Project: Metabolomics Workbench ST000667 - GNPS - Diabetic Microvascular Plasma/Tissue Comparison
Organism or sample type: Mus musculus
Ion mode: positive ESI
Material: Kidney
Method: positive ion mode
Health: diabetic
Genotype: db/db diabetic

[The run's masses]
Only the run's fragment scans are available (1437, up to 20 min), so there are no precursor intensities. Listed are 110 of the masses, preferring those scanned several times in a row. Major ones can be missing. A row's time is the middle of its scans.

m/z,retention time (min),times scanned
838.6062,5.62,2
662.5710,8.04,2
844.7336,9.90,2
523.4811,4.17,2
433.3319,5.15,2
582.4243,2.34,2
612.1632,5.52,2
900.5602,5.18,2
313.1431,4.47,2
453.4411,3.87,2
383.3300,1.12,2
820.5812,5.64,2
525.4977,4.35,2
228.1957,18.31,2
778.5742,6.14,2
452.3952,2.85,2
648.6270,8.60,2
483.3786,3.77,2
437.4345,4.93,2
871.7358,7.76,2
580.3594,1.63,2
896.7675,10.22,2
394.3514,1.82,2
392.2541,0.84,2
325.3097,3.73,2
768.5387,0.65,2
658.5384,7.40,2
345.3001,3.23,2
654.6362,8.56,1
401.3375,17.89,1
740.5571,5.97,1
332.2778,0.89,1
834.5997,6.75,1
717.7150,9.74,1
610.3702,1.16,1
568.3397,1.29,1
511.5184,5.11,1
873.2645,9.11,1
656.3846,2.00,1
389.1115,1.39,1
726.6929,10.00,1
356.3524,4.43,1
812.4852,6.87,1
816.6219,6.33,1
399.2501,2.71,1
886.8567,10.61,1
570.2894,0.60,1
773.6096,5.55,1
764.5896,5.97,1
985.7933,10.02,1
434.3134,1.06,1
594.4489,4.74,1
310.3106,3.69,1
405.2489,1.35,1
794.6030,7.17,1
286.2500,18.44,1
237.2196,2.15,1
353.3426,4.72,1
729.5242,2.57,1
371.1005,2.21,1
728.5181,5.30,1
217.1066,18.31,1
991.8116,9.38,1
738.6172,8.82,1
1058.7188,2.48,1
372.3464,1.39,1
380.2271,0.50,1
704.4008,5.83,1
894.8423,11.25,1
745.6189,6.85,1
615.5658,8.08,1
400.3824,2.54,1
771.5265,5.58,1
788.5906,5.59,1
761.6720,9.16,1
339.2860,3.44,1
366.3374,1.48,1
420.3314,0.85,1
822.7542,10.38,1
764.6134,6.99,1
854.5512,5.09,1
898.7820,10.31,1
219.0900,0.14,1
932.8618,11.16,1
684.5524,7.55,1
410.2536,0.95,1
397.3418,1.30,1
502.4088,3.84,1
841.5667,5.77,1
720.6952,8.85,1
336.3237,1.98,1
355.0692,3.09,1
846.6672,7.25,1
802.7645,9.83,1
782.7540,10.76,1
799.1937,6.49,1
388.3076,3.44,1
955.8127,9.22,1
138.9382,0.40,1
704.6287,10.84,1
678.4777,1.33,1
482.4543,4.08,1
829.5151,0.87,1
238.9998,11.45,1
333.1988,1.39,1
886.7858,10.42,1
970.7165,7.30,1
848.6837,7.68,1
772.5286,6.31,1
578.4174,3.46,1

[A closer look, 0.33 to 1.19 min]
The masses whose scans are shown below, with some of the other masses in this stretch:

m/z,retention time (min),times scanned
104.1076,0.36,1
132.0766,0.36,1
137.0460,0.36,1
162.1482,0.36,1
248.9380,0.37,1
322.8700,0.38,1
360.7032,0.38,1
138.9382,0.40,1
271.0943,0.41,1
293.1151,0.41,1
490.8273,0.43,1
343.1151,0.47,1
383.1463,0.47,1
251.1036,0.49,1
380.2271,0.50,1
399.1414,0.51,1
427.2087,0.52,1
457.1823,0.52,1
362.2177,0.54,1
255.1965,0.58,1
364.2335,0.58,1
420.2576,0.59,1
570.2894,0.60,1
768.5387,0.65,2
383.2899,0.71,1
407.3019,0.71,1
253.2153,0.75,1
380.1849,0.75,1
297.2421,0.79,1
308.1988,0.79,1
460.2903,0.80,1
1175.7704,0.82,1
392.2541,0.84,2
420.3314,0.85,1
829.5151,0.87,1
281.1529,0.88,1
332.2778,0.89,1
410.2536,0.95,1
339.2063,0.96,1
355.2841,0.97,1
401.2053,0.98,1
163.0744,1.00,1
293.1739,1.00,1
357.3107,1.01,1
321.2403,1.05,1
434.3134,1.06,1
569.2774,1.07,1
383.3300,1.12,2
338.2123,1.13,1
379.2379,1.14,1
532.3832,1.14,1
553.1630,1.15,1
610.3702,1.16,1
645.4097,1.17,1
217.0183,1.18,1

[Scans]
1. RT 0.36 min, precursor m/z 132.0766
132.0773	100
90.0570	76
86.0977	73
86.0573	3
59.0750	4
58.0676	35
Best ion formula, uncertain: C4H10N3O2+. The call may need more than this one scan.

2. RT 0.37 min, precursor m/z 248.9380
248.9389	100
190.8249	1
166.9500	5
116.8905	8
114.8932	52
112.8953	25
Reads as inorganic or metal-containing ion.

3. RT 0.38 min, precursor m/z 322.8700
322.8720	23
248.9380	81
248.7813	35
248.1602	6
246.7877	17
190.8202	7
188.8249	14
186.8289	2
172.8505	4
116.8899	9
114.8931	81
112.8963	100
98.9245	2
Reads as inorganic or metal-containing ion.

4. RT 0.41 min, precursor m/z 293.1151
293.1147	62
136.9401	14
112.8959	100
Reads as inorganic or metal-containing ion.

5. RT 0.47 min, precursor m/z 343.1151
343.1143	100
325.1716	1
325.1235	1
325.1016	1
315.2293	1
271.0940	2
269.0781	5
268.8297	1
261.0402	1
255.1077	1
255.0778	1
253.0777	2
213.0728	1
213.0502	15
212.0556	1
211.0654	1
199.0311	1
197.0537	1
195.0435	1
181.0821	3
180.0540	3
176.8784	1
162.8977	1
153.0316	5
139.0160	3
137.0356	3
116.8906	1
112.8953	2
Best ion formula, uncertain: C17H20NaO6+.

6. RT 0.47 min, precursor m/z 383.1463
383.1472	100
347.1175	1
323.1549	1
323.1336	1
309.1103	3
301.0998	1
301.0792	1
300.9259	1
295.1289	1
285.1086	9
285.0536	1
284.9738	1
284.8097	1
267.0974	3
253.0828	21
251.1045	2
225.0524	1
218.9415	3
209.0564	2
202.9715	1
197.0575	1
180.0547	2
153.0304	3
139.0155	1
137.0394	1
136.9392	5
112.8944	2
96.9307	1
Precursor loses C5H8O4 to 251.1045. Best ion formula, uncertain: C20H24NaO6+.

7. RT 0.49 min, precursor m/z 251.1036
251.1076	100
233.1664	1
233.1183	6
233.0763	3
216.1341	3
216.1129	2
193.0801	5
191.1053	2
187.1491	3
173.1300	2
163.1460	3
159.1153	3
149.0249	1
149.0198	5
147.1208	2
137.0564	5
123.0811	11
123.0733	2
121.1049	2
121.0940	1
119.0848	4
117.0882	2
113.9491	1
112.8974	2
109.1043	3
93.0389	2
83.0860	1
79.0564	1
Small ions: 123.0811 C8H11O+, 83.0860 C6H11+. Formula: undetermined. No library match.

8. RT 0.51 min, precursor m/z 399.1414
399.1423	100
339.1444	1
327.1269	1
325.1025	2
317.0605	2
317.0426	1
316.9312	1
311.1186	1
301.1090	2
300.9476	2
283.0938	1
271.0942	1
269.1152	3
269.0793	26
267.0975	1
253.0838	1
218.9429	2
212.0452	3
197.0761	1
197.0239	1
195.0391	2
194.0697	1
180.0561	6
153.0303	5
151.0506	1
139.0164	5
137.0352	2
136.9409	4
Best ion formula, uncertain: C20H24NaO7+.

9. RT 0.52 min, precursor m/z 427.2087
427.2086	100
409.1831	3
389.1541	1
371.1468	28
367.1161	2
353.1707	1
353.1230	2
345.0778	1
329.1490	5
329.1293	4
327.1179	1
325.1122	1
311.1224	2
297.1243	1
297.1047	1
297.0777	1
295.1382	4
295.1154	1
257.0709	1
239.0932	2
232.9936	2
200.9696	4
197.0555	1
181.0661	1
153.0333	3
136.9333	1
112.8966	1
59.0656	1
Precursor loses C4H8 to 371.1468. Best ion formula, uncertain: C23H32NaO6+.

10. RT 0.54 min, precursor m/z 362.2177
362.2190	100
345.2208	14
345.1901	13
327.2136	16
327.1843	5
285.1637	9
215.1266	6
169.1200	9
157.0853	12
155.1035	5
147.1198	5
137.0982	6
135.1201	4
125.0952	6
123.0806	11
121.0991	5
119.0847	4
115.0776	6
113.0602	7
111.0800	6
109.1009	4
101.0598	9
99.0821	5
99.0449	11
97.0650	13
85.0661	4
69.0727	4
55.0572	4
Small ions: 113.0602 C6H9O2+, 109.1009 C8H13+, 99.0449 C5H7O2+. Formula: undetermined. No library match.

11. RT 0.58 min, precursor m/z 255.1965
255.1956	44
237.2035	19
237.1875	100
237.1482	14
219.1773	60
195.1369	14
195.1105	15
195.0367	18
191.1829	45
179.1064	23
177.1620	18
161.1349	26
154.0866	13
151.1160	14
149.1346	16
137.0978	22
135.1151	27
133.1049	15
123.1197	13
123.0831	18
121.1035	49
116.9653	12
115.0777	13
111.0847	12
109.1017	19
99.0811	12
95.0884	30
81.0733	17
Precursor loses H2O to 237.1875, 2 H2O to 219.1773. Small ions: 109.1017 C8H13+, 99.0811 C6H11O+. Formula: undetermined. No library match.

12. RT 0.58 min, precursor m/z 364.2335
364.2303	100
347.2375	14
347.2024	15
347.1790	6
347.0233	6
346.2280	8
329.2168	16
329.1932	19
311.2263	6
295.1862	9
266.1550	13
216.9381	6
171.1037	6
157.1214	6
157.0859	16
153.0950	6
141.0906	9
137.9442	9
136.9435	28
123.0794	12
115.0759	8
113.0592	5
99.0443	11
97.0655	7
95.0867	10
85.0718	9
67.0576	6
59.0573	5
Small ions: 97.0655 C6H9O+, 95.0867 C7H11+. Formula: undetermined. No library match.

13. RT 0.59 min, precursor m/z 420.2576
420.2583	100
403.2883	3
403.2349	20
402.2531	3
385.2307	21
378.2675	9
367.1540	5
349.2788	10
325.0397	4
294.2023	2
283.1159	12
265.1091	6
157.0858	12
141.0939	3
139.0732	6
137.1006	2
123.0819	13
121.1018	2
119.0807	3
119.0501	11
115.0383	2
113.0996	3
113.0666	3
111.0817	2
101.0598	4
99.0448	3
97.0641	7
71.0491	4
Best ion formula, uncertain: C20H38NO8+. The call may need more than this one scan.

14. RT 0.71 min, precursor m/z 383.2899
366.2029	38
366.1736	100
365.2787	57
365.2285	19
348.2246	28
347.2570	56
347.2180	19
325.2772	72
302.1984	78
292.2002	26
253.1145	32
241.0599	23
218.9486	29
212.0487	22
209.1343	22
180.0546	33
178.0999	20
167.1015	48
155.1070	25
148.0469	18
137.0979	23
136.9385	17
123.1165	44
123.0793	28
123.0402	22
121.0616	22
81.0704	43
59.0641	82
Precursor loses H2O to 365.2787. Small ions: 123.1165 C9H15+, 81.0704 C6H9+. Formula: undetermined. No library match.

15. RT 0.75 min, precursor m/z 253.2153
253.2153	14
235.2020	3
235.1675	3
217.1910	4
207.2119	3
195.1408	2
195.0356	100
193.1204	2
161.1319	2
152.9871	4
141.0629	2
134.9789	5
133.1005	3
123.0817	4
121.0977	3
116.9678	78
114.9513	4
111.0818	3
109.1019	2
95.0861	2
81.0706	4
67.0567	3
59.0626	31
Best ion formula, uncertain: C16H29O2+. The call may need more than this one scan. Much of the strong signal is not assigned to this ion.

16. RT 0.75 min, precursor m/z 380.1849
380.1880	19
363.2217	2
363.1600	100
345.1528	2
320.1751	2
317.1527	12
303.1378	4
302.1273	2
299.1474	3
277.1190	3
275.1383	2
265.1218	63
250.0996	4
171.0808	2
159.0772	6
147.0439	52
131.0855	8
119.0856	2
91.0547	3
Precursor loses NH3 to 363.1600. Small ions: 131.0855 C10H11+. Tentative formulas, best first: C15H30N3O6S+ 0.34. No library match.

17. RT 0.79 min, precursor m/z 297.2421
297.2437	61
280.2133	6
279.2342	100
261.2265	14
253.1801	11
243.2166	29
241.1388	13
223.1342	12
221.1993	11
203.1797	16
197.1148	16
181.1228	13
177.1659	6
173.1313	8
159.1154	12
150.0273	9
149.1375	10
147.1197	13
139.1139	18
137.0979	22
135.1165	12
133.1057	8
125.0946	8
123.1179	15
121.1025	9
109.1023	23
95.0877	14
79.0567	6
The ion is C18H33O3+. This scan alone may not settle the call.

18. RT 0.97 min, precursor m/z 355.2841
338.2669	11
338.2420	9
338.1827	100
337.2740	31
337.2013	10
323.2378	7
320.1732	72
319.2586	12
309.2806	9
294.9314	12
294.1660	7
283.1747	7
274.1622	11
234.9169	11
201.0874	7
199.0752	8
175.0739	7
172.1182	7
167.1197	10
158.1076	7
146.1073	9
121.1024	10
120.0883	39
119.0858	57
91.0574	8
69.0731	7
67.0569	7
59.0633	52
Precursor loses H2O to 337.2740. Best ion formula, uncertain: C21H39O4+.

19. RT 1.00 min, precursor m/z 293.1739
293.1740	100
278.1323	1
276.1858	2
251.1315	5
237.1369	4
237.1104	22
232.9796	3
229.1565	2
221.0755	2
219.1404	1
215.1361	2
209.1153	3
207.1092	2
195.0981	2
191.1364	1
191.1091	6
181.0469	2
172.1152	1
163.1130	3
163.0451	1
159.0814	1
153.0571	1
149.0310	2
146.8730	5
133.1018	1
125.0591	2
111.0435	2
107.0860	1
Likely formula C17H24O4 ([M+H]+, ion C17H25O4+).

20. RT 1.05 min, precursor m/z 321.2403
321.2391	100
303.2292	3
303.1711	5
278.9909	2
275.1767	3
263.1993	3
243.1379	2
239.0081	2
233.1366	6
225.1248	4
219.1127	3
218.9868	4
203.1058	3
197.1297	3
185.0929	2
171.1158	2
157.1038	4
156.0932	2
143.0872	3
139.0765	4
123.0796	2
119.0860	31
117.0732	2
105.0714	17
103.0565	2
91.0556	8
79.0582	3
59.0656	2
Precursor loses H2O to 303.2292. Best ion formula, uncertain: C18H34NaO3+. This ion alone may not settle the call.

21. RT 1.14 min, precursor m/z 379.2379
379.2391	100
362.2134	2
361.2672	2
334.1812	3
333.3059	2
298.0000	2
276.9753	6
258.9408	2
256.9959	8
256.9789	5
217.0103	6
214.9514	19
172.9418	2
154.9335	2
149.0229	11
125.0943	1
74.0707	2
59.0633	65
The ion is C24H31N2O2+. This ion alone may not settle the call.

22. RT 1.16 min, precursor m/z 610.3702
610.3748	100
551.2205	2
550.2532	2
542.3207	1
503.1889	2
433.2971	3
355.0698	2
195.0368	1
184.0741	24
Likely the lipid PC 21:1;O2 (C29H56NO10P, [M+H]+).

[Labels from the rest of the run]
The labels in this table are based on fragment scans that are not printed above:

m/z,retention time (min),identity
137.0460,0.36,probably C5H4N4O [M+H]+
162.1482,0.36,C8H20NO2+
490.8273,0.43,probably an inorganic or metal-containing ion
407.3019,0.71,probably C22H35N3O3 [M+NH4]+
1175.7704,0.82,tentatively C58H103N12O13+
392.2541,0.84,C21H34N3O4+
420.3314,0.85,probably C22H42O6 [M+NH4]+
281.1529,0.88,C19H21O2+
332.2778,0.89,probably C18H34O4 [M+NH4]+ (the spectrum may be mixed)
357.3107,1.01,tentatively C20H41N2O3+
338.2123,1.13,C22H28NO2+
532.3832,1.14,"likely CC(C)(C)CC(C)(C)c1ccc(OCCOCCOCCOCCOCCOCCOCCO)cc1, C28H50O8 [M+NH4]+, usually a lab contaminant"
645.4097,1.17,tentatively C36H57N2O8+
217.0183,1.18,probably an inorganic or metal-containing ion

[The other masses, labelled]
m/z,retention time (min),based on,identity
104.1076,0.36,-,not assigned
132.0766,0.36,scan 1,tentatively C4H10N3O2+
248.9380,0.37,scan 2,probably an inorganic or metal-containing ion
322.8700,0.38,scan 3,probably an inorganic or metal-containing ion
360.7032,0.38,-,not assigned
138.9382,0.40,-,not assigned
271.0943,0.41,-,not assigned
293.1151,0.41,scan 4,probably an inorganic or metal-containing ion
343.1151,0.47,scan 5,tentatively C17H20NaO6+
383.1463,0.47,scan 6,tentatively C20H24NaO6+
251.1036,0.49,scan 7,not assigned
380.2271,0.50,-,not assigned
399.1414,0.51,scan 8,tentatively C20H24NaO7+
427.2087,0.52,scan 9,tentatively C23H32NaO6+
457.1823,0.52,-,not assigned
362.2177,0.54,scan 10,not assigned
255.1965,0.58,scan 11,not assigned
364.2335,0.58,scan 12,not assigned
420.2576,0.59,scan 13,tentatively C20H38NO8+
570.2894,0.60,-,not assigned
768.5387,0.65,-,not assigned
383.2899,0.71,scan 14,not assigned
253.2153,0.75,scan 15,tentatively C16H29O2+ (the spectrum may be mixed)
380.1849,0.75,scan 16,not assigned
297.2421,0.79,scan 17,probably C18H33O3+
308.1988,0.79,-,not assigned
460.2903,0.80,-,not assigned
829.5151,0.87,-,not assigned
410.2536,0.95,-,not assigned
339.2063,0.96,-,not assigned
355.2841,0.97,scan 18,tentatively C21H39O4+
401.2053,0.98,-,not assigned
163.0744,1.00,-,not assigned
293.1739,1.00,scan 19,probably C17H24O4 [M+H]+
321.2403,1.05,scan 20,tentatively C18H34NaO3+
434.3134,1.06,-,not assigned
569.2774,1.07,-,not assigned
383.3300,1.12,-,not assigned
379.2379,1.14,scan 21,probably C24H31N2O2+
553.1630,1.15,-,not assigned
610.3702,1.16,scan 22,"likely PC 21:1;O2, C29H56NO10P [M+H]+"